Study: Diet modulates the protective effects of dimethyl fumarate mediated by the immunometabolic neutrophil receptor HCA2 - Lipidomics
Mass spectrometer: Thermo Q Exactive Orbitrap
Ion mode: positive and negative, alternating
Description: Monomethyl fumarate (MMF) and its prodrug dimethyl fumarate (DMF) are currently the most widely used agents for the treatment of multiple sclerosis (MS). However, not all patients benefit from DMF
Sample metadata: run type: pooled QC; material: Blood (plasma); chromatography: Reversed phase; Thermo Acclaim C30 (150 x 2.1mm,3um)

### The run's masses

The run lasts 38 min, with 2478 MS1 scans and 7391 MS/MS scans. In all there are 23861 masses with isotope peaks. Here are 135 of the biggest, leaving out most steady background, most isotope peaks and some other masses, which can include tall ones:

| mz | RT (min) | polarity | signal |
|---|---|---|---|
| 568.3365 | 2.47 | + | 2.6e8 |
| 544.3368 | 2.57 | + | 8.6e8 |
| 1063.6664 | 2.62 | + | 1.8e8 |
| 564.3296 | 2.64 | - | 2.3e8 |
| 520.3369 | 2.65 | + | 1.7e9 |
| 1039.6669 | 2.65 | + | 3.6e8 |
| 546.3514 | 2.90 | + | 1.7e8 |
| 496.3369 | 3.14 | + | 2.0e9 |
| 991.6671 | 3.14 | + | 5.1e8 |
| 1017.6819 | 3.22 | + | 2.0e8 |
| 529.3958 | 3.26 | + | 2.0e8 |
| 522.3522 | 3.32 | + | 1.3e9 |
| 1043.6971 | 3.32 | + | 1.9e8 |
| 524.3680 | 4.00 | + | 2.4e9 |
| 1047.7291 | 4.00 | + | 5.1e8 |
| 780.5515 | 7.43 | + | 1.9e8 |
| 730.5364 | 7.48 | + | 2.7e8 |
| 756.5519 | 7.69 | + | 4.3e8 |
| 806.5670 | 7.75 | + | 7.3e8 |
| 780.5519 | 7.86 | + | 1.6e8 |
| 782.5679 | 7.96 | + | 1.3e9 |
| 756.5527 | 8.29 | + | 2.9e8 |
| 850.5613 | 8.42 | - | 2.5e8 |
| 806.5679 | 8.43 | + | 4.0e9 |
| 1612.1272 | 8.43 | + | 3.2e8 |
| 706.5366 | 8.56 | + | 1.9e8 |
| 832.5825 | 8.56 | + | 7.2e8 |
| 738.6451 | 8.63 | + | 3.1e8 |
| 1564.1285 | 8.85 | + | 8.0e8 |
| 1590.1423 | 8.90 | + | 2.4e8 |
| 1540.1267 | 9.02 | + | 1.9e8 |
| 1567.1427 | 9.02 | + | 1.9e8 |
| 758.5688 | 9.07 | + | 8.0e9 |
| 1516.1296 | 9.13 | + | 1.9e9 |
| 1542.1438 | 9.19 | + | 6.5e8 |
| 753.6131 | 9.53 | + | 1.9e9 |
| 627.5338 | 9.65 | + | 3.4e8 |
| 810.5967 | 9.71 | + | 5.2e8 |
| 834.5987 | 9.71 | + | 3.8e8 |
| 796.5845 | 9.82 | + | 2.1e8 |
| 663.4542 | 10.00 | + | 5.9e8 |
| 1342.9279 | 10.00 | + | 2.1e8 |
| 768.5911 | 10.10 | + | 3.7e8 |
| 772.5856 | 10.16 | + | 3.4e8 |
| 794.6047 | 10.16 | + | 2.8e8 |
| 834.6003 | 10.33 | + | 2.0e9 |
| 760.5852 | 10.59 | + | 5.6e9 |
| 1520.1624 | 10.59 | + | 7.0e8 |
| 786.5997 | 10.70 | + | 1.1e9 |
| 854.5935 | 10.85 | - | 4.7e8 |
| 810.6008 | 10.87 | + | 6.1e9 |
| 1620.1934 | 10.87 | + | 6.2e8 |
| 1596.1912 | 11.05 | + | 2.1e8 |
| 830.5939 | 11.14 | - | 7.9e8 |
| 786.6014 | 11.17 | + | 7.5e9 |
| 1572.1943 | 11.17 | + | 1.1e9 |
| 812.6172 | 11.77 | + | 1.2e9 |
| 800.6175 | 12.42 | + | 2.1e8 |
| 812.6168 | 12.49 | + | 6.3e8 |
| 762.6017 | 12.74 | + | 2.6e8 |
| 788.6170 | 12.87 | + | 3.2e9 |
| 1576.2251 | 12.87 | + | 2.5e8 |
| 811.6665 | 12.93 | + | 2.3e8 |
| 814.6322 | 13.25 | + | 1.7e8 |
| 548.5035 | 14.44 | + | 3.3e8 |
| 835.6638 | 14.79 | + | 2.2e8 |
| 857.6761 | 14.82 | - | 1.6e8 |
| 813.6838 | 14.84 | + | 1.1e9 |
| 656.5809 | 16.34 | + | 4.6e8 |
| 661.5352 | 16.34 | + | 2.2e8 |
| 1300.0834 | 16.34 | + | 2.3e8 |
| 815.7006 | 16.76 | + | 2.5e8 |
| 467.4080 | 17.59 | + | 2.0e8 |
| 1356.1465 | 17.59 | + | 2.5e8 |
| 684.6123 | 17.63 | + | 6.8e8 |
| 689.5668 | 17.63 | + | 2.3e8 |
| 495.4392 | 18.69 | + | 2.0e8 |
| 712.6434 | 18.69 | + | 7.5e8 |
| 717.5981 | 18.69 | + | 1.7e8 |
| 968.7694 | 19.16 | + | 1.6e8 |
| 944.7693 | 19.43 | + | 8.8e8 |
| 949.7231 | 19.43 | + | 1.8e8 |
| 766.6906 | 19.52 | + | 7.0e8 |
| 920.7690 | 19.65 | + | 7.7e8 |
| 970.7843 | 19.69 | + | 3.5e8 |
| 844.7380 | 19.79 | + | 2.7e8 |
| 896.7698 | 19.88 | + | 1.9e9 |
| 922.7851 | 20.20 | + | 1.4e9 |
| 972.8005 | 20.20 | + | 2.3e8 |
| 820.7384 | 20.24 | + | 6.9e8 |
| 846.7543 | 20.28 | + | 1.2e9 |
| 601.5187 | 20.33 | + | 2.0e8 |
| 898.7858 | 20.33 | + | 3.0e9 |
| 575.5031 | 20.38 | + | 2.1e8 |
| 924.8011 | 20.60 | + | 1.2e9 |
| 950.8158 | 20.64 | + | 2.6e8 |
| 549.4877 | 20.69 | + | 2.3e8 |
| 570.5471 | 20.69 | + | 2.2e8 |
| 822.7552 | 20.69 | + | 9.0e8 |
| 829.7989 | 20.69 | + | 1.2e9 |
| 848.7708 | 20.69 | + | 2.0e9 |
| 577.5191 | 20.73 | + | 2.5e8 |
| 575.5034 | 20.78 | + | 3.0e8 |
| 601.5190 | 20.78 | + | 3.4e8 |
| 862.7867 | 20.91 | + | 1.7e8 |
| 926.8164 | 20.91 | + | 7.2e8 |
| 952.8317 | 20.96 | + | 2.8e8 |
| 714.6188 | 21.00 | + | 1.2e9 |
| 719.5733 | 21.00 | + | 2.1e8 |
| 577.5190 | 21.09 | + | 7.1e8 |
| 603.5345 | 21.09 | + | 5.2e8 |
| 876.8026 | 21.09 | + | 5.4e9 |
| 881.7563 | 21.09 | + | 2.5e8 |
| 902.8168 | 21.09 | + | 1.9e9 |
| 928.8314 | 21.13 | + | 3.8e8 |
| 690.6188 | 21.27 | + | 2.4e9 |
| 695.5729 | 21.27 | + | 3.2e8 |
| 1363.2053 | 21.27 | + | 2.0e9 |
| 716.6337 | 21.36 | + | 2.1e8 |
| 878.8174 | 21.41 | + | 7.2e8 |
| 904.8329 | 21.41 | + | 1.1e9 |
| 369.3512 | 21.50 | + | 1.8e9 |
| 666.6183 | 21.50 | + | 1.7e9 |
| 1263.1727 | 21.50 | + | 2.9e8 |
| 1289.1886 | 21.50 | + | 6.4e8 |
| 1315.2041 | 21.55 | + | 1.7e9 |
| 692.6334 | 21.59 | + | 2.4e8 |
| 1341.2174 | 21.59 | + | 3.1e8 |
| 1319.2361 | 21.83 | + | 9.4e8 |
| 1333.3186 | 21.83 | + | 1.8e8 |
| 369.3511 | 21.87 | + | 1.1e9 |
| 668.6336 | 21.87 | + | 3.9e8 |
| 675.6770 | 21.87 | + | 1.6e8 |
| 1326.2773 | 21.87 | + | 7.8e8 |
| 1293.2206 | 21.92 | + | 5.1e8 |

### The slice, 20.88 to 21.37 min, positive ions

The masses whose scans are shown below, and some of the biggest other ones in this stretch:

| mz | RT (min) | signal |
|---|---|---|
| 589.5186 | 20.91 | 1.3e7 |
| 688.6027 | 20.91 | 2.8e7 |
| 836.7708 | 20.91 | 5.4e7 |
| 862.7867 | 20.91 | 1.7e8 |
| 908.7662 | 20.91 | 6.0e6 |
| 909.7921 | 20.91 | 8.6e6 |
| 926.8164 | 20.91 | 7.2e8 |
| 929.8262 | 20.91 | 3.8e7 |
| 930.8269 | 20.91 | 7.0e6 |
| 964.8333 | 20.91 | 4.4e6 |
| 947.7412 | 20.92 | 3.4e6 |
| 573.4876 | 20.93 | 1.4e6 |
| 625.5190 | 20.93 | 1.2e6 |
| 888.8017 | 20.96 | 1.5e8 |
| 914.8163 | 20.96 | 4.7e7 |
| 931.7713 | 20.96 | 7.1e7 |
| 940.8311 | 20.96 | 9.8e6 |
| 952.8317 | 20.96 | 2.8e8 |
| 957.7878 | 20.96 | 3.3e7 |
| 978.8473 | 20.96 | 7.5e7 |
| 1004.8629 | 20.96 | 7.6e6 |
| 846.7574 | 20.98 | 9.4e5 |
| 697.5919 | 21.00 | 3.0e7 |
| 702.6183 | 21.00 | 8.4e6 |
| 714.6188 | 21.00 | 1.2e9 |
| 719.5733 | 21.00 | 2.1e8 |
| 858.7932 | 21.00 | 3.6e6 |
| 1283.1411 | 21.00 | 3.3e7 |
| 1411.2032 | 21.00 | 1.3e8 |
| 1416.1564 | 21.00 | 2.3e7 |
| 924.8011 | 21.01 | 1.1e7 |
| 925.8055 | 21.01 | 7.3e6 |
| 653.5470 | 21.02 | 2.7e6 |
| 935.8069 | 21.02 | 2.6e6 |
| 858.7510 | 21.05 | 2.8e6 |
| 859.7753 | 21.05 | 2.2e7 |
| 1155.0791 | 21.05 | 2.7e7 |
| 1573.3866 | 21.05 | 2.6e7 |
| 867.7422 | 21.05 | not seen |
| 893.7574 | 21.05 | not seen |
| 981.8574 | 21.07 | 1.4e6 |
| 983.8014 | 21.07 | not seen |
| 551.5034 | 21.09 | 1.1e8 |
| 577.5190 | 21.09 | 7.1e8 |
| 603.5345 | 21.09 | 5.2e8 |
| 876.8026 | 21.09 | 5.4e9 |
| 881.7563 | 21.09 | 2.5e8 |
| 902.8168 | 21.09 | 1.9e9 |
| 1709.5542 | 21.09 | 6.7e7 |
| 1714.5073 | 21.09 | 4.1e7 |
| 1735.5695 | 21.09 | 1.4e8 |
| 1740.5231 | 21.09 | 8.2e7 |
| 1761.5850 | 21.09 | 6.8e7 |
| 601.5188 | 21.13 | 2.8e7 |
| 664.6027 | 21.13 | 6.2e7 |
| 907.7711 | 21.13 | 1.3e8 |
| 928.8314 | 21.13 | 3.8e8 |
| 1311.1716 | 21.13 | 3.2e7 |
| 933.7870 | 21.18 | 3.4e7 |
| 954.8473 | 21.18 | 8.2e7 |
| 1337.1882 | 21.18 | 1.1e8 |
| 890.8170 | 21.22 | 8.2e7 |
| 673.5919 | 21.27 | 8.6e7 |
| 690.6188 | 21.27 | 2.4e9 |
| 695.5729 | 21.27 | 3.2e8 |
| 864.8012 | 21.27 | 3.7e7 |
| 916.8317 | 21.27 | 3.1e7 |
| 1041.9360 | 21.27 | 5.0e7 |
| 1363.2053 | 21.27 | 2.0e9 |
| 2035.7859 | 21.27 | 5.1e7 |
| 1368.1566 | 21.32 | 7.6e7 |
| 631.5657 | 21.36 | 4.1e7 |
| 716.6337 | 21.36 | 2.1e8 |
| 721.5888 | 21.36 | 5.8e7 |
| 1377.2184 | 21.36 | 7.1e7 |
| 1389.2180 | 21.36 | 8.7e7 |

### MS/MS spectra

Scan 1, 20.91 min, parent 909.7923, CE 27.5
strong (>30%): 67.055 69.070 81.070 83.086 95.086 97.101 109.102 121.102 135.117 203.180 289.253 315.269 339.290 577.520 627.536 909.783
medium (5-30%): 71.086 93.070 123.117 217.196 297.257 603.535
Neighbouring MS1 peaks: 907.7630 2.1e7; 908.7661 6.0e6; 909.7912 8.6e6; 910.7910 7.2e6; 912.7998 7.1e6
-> Fragments with one fitting formula: 135.117 C10H15+, 123.117 C9H15+, 121.102 C9H13+, 109.102 C8H13+, 97.101 C7H13+, 95.086 C7H11+, 93.070 C7H9+, 83.086 C6H11+, 81.070 C6H9+, 71.086 C5H11+, 69.070 C5H9+, 67.055 C5H7+.

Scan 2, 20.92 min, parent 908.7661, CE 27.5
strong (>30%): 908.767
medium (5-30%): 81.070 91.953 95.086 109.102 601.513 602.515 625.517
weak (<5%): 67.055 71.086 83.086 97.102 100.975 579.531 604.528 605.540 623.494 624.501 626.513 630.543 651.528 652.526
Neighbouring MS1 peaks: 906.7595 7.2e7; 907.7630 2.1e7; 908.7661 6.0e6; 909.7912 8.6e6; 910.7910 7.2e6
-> Composition C56H103NNaO6+; not identified further. Another ion of the same compound would help confirm this.
Fragment ions:
  908.767 = precursor
  652.526 = C40H71NNaO4+
  624.501 = C38H67NNaO4+
  579.531 = C35H72NaO4+
  109.102 = C8H13+
  97.102 = C7H13+
  95.086 = C7H11+
  83.086 = C6H11+
  81.070 = C6H9+
  71.086 = C5H11+
  67.055 = C5H7+

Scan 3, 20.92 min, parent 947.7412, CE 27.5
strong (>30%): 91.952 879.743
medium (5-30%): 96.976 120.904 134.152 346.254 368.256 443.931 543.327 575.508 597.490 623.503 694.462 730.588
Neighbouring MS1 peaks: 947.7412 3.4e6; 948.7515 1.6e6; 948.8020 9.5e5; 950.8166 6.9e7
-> Tentative composition C59H104KO6+.
Fragment ions:
  575.508 = C37H67O4+

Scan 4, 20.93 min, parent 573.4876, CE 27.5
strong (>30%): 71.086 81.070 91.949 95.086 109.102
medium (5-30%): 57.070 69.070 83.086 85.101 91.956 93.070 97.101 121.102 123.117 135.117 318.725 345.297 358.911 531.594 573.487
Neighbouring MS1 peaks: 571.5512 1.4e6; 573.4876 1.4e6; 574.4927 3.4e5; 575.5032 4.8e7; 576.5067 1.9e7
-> Tentative composition C35H66NaO4+. Another ion of the same compound would help confirm this.
Fragment ions:
  573.487 = precursor
  135.117 = C10H15+
  123.117 = C9H15+
  121.102 = C9H13+
  109.102 = C8H13+
  97.101 = C7H13+
  95.086 = C7H11+
  93.070 = C7H9+
  85.101 = C6H13+
  83.086 = C6H11+
  81.070 = C6H9+
  71.086 = C5H11+
  69.070 = C5H9+
  57.070 = C4H9+

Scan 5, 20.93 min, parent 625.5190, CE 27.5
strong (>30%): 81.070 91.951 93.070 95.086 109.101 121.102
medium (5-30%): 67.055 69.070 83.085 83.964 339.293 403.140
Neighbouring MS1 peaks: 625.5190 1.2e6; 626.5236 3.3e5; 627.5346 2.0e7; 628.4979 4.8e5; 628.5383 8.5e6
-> Composition C41H69O4+; not identified further. Class: Glycerolipids. A better scan would help confirm this.
Fragment ions:
  339.293 = C21H39O3+
  121.102 = C9H13+
  109.101 = C8H13+
  95.086 = C7H11+
  93.070 = C7H9+
  83.085 = C6H11+
  81.070 = C6H9+
  69.070 = C5H9+
  67.055 = C5H7+

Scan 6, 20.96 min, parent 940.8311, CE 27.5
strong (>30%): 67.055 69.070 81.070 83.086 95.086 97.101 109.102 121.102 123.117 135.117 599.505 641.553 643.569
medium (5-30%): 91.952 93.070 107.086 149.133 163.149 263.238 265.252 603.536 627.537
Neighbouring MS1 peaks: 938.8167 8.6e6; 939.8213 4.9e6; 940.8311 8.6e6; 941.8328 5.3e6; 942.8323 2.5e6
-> triacylglycerol; TG 57:5; C60H106O6; [M+NH4]+.
Fragment ions:
  643.569 = C42H75O4+
  641.553 = C42H73O4+
  627.537 = C41H71O4+
  603.536 = C39H71O4+
  599.505 = C39H67O4+
  265.252 = C18H33O+
  263.238 = C18H31O+
  163.149 = C12H19+
  149.133 = C11H17+
  135.117 = C10H15+
  123.117 = C9H15+
  121.102 = C9H13+
  109.102 = C8H13+
  107.086 = C8H11+
  97.101 = C7H13+
  95.086 = C7H11+
  93.070 = C7H9+
  83.086 = C6H11+
  81.070 = C6H9+
  69.070 = C5H9+
  67.055 = C5H7+

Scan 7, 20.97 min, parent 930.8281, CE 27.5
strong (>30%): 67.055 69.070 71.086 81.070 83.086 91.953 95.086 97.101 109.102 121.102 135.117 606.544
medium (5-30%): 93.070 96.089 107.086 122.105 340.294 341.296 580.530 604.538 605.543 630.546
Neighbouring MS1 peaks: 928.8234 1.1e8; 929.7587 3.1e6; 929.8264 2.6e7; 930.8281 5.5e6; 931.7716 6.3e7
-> Fragments with one fitting formula: 135.117 C10H15+, 121.102 C9H13+, 109.102 C8H13+, 107.086 C8H11+, 97.101 C7H13+, 95.086 C7H11+, 93.070 C7H9+, 83.086 C6H11+, 81.070 C6H9+, 71.086 C5H11+, 69.070 C5H9+, 67.055 C5H7+.

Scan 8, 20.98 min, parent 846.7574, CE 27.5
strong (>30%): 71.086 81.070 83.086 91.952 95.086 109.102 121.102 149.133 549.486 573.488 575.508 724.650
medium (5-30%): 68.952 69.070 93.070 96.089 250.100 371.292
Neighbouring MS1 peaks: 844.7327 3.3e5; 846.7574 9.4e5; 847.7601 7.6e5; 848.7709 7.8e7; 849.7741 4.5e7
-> Composition C53H100NO6+; not identified further. Class: Glycerolipids.
Fragment ions:
  724.650 = C44H86NO6+
  575.508 = C37H67O4+
  573.488 = C37H65O4+
  549.486 = C35H65O4+
  149.133 = C11H17+
  121.102 = C9H13+
  109.102 = C8H13+
  95.086 = C7H11+
  93.070 = C7H9+
  83.086 = C6H11+
  81.070 = C6H9+
  71.086 = C5H11+
  69.070 = C5H9+

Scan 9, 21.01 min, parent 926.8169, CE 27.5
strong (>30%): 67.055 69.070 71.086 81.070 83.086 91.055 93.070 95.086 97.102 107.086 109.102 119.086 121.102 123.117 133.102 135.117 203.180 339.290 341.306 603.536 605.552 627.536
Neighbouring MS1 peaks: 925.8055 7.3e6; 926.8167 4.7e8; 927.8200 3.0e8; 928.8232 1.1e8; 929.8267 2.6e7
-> [M+NH4]+ of TG 56:5, C59H104O6 (rule-based lipid annotation). Sum composition; the individual chains are not resolved.
Fragment ions:
  627.536 = C41H71O4+
  605.552 = C39H73O4+
  603.536 = C39H71O4+
  341.306 = C21H41O3+
  339.290 = C21H39O3+
  203.180 = C15H23+
  135.117 = C10H15+
  133.102 = C10H13+
  123.117 = C9H15+
  121.102 = C9H13+
  119.086 = C9H11+
  109.102 = C8H13+
  107.086 = C8H11+
  97.102 = C7H13+
  95.086 = C7H11+
  93.070 = C7H9+
  91.055 = C7H7+
  83.086 = C6H11+
  81.070 = C6H9+
  71.086 = C5H11+
  69.070 = C5H9+
  67.055 = C5H7+

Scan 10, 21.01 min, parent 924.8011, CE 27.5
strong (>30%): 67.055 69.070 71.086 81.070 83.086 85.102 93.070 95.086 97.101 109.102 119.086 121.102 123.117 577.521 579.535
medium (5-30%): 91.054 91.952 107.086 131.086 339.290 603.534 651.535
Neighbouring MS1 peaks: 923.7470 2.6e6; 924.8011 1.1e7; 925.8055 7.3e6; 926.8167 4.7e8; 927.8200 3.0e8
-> Tentative composition C59H106NO6+.
Fragment ions:
  651.535 = C43H71O4+
  603.534 = C39H71O4+
  579.535 = C37H71O4+
  577.521 = C37H69O4+
  339.290 = C21H39O3+
  131.086 = C10H11+
  123.117 = C9H15+
  121.102 = C9H13+
  119.086 = C9H11+
  109.102 = C8H13+
  107.086 = C8H11+
  97.101 = C7H13+
  95.086 = C7H11+
  93.070 = C7H9+
  91.054 = C7H7+
  85.102 = C6H13+
  83.086 = C6H11+
  81.070 = C6H9+
  71.086 = C5H11+
  69.070 = C5H9+
  67.055 = C5H7+

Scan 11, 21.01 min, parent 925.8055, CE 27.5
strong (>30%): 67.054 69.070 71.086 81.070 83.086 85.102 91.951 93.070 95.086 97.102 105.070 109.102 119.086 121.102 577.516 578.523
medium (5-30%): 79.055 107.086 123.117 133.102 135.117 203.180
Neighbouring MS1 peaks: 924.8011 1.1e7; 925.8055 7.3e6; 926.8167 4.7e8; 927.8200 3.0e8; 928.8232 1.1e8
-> Composition C59H106NO6+; not identified further. The selected precursor is its M+1 isotope peak.

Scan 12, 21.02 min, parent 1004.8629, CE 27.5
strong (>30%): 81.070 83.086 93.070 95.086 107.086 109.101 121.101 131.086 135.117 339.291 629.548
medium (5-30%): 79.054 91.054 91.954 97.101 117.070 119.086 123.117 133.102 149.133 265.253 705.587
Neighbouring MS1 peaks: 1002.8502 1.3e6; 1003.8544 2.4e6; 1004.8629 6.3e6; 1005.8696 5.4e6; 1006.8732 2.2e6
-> Level 3: TG 62:8 | C65H110O6 | [M+NH4]+.
Fragment ions:
  705.587 = C47H77O4+
  629.548 = C41H73O4+
  339.291 = C21H39O3+
  265.253 = C18H33O+
  149.133 = C11H17+
  135.117 = C10H15+
  133.102 = C10H13+
  131.086 = C10H11+
  123.117 = C9H15+
  121.101 = C9H13+
  119.086 = C9H11+
  117.070 = C9H9+
  109.101 = C8H13+
  107.086 = C8H11+
  97.101 = C7H13+
  95.086 = C7H11+
  93.070 = C7H9+
  91.054 = C7H7+
  83.086 = C6H11+
  81.070 = C6H9+
  79.054 = C6H7+

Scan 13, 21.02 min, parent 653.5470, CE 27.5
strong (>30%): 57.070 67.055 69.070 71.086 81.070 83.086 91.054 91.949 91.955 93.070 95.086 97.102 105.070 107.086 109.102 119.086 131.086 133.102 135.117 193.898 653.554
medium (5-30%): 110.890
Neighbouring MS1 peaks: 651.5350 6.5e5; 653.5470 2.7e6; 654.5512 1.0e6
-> Ion C43H73O4+, likely [M+H-H2O]+ of C43H74O5; structure open.
Fragment ions:
  653.554 = precursor
  135.117 = C10H15+
  133.102 = C10H13+
  131.086 = C10H11+
  119.086 = C9H11+
  109.102 = C8H13+
  107.086 = C8H11+
  105.070 = C8H9+
  97.102 = C7H13+
  95.086 = C7H11+
  93.070 = C7H9+
  91.054 = C7H7+
  83.086 = C6H11+
  81.070 = C6H9+
  71.086 = C5H11+
  69.070 = C5H9+
  67.055 = C5H7+
  57.070 = C4H9+

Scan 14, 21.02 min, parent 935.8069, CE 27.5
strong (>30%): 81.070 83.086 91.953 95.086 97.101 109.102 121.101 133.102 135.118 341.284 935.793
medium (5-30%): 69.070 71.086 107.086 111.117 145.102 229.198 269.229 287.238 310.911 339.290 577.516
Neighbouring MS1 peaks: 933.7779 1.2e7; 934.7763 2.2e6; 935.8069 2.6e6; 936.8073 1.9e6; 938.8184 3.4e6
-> Tentative composition C61H107O6+. A better scan would help confirm this.
Fragment ions:
  577.516 = C37H69O4+
  341.284 = C24H37O+
  339.290 = C21H39O3+
  287.238 = C20H31O+
  269.229 = C20H29+
  229.198 = C17H25+
  145.102 = C11H13+
  135.118 = C10H15+
  133.102 = C10H13+
  121.101 = C9H13+
  111.117 = C8H15+
  109.102 = C8H13+
  107.086 = C8H11+
  97.101 = C7H13+
  95.086 = C7H11+
  83.086 = C6H11+
  81.070 = C6H9+
  71.086 = C5H11+
  69.070 = C5H9+

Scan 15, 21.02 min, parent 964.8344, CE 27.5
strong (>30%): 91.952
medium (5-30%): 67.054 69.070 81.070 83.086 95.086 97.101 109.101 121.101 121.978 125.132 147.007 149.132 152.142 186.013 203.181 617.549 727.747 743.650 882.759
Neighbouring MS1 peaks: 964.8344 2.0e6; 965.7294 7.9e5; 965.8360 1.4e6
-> Tentative composition C62H110NO6+.
Fragment ions:
  882.759 = C56H100NO6+ (C6H10 lost)
  617.549 = C40H73O4+
  203.181 = C15H23+
  149.132 = C11H17+
  125.132 = C9H17+
  121.101 = C9H13+
  109.101 = C8H13+
  97.101 = C7H13+
  95.086 = C7H11+
  83.086 = C6H11+
  81.070 = C6H9+
  69.070 = C5H9+
  67.054 = C5H7+

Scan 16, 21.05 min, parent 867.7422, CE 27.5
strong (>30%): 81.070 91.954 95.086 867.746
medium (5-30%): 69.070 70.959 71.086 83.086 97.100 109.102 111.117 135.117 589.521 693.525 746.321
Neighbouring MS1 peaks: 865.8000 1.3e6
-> Composition C54H100NaO6+; not identified further. Another ion of the same compound would help confirm this.
Fragment ions:
  867.746 = precursor
  135.117 = C10H15+
  111.117 = C8H15+
  109.102 = C8H13+
  97.100 = C7H13+
  95.086 = C7H11+
  83.086 = C6H11+
  81.070 = C6H9+
  71.086 = C5H11+
  69.070 = C5H9+

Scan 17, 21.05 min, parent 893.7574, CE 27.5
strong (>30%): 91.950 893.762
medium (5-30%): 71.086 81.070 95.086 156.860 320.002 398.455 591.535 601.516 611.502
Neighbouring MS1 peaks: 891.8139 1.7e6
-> Tentative composition C56H102NaO6+.
Fragment ions:
  893.762 = precursor
  601.516 = C37H70NaO4+
  95.086 = C7H11+
  81.070 = C6H9+
  71.086 = C5H11+

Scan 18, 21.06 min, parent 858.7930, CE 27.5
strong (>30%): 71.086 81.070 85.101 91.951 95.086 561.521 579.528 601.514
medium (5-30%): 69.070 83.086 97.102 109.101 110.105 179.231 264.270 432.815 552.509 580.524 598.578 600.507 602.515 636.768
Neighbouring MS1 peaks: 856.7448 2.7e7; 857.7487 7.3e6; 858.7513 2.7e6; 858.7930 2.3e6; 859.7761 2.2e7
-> Fragments with one fitting formula: 109.101 C8H13+, 97.102 C7H13+, 95.086 C7H11+, 85.101 C6H13+, 83.086 C6H11+, 81.070 C6H9+, 71.086 C5H11+, 69.070 C5H9+. The spectrum may be mixed.

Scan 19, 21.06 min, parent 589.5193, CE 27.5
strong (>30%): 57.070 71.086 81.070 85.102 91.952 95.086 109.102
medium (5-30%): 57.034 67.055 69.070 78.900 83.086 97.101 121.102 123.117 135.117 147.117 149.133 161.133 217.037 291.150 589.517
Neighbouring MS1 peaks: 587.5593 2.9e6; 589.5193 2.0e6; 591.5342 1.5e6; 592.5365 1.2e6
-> Composition C38H69O4+; not identified further.
Fragment ions:
  589.517 = precursor
  161.133 = C12H17+
  149.133 = C11H17+
  147.117 = C11H15+
  135.117 = C10H15+
  123.117 = C9H15+
  121.102 = C9H13+
  109.102 = C8H13+
  97.101 = C7H13+
  95.086 = C7H11+
  85.102 = C6H13+
  83.086 = C6H11+
  81.070 = C6H9+
  71.086 = C5H11+
  69.070 = C5H9+
  67.055 = C5H7+
  57.070 = C4H9+
  57.034 = C3H5O+

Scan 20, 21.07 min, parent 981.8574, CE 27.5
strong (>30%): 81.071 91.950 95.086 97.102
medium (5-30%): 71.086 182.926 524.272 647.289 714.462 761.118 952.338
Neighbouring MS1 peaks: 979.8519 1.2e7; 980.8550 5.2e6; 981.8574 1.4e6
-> Tentative composition C62H113N2O6+. Another ion of the same compound would help confirm this. Some main peaks are unassigned, so the spectrum may be mixed.

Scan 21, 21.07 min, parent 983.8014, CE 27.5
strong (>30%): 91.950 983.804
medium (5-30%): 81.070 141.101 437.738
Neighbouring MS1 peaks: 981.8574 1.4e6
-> Composition C63H108NaO6+; not identified further. A better scan would help confirm this.

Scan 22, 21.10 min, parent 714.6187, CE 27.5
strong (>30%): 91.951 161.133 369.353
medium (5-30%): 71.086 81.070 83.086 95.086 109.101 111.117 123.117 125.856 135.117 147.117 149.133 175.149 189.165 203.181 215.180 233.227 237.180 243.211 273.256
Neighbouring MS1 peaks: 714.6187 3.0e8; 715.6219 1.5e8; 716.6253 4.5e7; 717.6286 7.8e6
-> CE 22:6, C49H76O2, [M+NH4]+; cholesteryl ester by its class-specific fragments. Double-bond position and branching are not determined.
Fragment ions:
  369.353 = C27H45+
  273.256 = C20H33+
  243.211 = C18H27+
  233.227 = C17H29+
  215.180 = C16H23+
  203.181 = C15H23+
  189.165 = C14H21+
  175.149 = C13H19+
  161.133 = C12H17+
  149.133 = C11H17+
  147.117 = C11H15+
  135.117 = C10H15+
  123.117 = C9H15+
  111.117 = C8H15+
  109.101 = C8H13+
  95.086 = C7H11+
  83.086 = C6H11+
  81.070 = C6H9+
  71.086 = C5H11+

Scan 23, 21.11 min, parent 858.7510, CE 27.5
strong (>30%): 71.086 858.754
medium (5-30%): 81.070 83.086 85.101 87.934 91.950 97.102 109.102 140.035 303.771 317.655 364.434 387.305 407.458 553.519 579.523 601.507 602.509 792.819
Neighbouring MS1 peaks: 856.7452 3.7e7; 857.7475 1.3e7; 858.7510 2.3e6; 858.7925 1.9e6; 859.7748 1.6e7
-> Composition C52H101NNaO6+; not identified further. Another ion of the same compound would help confirm this.
Fragment ions:
  858.754 = precursor
  602.509 = C36H69NNaO4+
  553.519 = C35H69O4+
  140.035 = C6H6NO3+
  109.102 = C8H13+
  97.102 = C7H13+
  85.101 = C6H13+
  83.086 = C6H11+
  81.070 = C6H9+
  71.086 = C5H11+

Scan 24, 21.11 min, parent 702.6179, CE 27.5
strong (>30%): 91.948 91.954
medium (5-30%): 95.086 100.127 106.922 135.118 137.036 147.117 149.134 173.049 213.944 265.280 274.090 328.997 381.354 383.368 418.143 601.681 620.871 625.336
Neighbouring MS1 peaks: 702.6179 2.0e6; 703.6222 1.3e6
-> Fragments with one fitting formula: 149.134 C11H17+, 147.117 C11H15+, 135.118 C10H15+, 95.086 C7H11+.

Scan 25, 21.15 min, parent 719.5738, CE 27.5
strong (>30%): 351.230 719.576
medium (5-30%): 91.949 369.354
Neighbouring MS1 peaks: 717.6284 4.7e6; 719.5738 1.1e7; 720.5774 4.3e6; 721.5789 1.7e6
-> Appears at about the same time as scan 22, and together they fit one molecule, C49H76O2, as [M+NH4]+ there and [M+Na]+ here. Likely the lipid CE 22:6 (C49H76O2, [M+Na]+).
Fragment ions:
  719.576 = precursor
  369.354 = C27H45+

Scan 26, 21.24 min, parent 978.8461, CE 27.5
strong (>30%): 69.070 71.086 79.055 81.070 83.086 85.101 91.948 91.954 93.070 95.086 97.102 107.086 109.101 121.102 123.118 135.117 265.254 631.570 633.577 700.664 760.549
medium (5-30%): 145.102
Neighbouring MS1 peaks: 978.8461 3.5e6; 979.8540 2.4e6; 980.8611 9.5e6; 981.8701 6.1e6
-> Composition C63H112NO6+; not identified further.
Fragment ions:
  700.664 = C46H86NO3+
  631.570 = C41H75O4+
  265.254 = C18H33O+
  145.102 = C11H13+
  135.117 = C10H15+
  123.118 = C9H15+
  121.102 = C9H13+
  109.101 = C8H13+
  107.086 = C8H11+
  97.102 = C7H13+
  95.086 = C7H11+
  93.070 = C7H9+
  85.101 = C6H13+
  83.086 = C6H11+
  81.070 = C6H9+
  79.055 = C6H7+
  71.086 = C5H11+
  69.070 = C5H9+

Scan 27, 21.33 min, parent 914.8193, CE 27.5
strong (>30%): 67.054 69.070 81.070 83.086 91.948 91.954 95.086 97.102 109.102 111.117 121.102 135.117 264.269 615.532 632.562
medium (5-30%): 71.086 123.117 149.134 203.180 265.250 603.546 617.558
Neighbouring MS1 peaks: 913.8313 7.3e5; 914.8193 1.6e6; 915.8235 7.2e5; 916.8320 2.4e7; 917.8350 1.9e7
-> Composition C58H108NO6+; not identified further. Class: Glycerolipids.
Fragment ions:
  632.562 = C40H74NO4+
  615.532 = C40H71O4+
  264.269 = C18H34N+
  203.180 = C15H23+
  149.134 = C11H17+
  135.117 = C10H15+
  123.117 = C9H15+
  121.102 = C9H13+
  111.117 = C8H15+
  109.102 = C8H13+
  97.102 = C7H13+
  95.086 = C7H11+
  83.086 = C6H11+
  81.070 = C6H9+
  71.086 = C5H11+
  69.070 = C5H9+
  67.054 = C5H7+

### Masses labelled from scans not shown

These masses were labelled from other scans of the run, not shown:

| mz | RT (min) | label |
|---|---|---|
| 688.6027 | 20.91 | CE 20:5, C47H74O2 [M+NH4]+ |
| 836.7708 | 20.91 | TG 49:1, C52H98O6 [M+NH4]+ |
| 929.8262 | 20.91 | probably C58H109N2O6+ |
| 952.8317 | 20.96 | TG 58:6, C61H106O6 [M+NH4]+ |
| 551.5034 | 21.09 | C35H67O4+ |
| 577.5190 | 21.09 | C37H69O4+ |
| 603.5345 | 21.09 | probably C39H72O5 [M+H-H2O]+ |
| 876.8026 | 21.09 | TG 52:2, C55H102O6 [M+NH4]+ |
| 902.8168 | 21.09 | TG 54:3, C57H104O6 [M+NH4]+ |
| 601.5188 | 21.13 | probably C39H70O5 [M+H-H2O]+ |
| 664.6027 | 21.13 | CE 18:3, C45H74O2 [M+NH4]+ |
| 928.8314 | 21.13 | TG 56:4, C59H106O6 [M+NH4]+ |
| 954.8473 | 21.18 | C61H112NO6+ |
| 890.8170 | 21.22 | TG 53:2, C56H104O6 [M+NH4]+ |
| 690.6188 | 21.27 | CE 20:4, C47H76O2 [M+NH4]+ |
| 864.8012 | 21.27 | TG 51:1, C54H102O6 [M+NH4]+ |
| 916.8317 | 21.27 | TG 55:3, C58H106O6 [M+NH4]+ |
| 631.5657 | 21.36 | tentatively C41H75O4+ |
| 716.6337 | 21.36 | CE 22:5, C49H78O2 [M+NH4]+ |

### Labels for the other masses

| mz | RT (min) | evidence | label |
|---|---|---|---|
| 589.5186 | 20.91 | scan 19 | C38H69O4+ |
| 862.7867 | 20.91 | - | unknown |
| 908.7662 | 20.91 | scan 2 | probably C56H103NNaO6+ |
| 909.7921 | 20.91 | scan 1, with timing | probably [M+H]+ of the molecule that gives 926.8164 (TG 56:5) |
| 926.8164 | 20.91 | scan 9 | TG 56:5, C59H104O6 [M+NH4]+ |
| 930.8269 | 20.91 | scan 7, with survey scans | probably an isotope peak of 929.8262 |
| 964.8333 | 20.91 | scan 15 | tentatively C62H110NO6+ |
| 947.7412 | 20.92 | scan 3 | tentatively C59H104KO6+ |
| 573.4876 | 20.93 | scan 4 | tentatively C35H66NaO4+ |
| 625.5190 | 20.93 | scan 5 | probably C41H69O4+ |
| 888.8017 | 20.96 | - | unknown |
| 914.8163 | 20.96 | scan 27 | C58H108NO6+ |
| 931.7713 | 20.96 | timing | probably [M+Na]+ of the molecule that gives 926.8164 (TG 56:5) |
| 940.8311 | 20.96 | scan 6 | TG 57:5, C60H106O6 [M+NH4]+ |
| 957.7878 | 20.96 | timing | probably [M+Na]+ of the molecule that gives 952.8317 (TG 58:6) |
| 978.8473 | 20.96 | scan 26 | C63H112NO6+ |
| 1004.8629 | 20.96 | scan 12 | TG 62:8, C65H110O6 [M+NH4]+ |
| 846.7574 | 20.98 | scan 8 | C53H100NO6+ |
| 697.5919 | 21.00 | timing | probably [M+H]+ of the molecule that gives 714.6188 (CE 22:6) |
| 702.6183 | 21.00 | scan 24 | unknown |
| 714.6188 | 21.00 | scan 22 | CE 22:6, C49H76O2 [M+NH4]+ |
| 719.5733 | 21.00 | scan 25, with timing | probably [M+Na]+ of the molecule that gives 714.6188 (CE 22:6) |
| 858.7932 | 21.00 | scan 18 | unknown |
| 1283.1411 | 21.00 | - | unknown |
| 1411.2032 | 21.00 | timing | probably [2M+NH4]+ of the molecule that gives 714.6188 (CE 22:6) |
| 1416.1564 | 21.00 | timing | probably [2M+Na]+ of the molecule that gives 714.6188 (CE 22:6) |
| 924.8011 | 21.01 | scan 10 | tentatively C59H106NO6+ |
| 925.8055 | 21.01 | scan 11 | perhaps an isotope peak of C59H106NO6+ |
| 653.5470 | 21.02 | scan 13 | probably C43H74O5 [M+H-H2O]+ |
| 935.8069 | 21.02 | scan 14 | tentatively C61H107O6+ |
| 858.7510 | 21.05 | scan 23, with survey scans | probably an isotope peak of 855.7417, and not the ion that its scan alone suggests |
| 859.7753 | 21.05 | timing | probably [M+H]+ of the molecule that gives 876.8026 (TG 52:2) |
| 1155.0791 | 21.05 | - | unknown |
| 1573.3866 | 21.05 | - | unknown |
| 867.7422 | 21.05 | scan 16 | probably C54H100NaO6+ (not in the survey scan, so doubtful) |
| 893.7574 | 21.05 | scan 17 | tentatively C56H102NaO6+ (not in the survey scan, so doubtful) |
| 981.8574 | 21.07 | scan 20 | tentatively C62H113N2O6+ (the spectrum may be mixed) |
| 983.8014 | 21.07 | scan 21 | probably C63H108NaO6+ (not in the survey scan, so doubtful) |
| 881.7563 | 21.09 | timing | probably [M+Na]+ of the molecule that gives 876.8026 (TG 52:2) |
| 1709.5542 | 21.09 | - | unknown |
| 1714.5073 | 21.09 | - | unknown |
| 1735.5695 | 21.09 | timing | probably [2M+NH4]+ of the molecule that gives 876.8026 (TG 52:2) |
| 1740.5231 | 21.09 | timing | probably [2M+Na]+ of the molecule that gives 876.8026 (TG 52:2) |
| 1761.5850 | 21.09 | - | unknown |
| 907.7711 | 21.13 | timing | probably [M+Na]+ of the molecule that gives 902.8168 (TG 54:3) |
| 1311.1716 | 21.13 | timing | probably [2M+NH4]+ of the molecule that gives 664.6027 (CE 18:3) |
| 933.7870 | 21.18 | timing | probably [M+Na]+ of the molecule that gives 928.8314 (TG 56:4) |
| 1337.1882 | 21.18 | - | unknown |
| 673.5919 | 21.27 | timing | probably [M+H]+ of the molecule that gives 690.6188 (CE 20:4) |
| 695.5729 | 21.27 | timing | probably [M+Na]+ of the molecule that gives 690.6188 (CE 20:4) |
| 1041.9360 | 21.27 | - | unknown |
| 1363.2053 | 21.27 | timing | probably [2M+NH4]+ of the molecule that gives 690.6188 (CE 20:4) |
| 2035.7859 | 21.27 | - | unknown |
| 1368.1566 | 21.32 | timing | probably [2M+Na]+ of the molecule that gives 690.6188 (CE 20:4) |
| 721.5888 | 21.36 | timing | probably [M+Na]+ of the molecule that gives 716.6337 (CE 22:5) |
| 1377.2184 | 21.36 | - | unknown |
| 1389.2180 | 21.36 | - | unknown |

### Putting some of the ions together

- At 20.91 min, 3 masses probably come from one molecule, TG 56:5 (C59H104O6): 926.8164 [M+NH4]+, 909.7921 [M+H]+ and 931.7713 [M+Na]+.
- At 20.96 min, 2 masses probably come from one molecule, TG 58:6 (C61H106O6): 952.8317 [M+NH4]+ and 957.7878 [M+Na]+.
- At 21.00 min, 5 masses probably come from one molecule, CE 22:6 (C49H76O2): 714.6188 [M+NH4]+, 697.5919 [M+H]+, 719.5733 [M+Na]+, 1416.1564 [2M+Na]+ and 1411.2032 [2M+NH4]+.
- At 21.09 min, 5 masses probably come from one molecule, TG 52:2 (C55H102O6): 876.8026 [M+NH4]+, 859.7753 [M+H]+, 881.7563 [M+Na]+, 1740.5231 [2M+Na]+ and 1735.5695 [2M+NH4]+.
- At 21.09 min, 2 masses probably come from one molecule, TG 54:3 (C57H104O6): 902.8168 [M+NH4]+ and 907.7711 [M+Na]+.
- At 21.13 min, 2 masses probably come from one molecule, TG 56:4 (C59H106O6): 928.8314 [M+NH4]+ and 933.7870 [M+Na]+.
- At 21.13 min, 2 masses probably come from one molecule, CE 18:3 (C45H74O2): 664.6027 [M+NH4]+ and 1311.1716 [2M+NH4]+.
- At 21.27 min, 5 masses probably come from one molecule, CE 20:4 (C47H76O2): 690.6188 [M+NH4]+, 673.5919 [M+H]+, 695.5729 [M+Na]+, 1368.1566 [2M+Na]+ and 1363.2053 [2M+NH4]+.
- At 21.36 min, 2 masses probably come from one molecule, CE 22:5 (C49H78O2): 716.6337 [M+NH4]+ and 721.5888 [M+Na]+.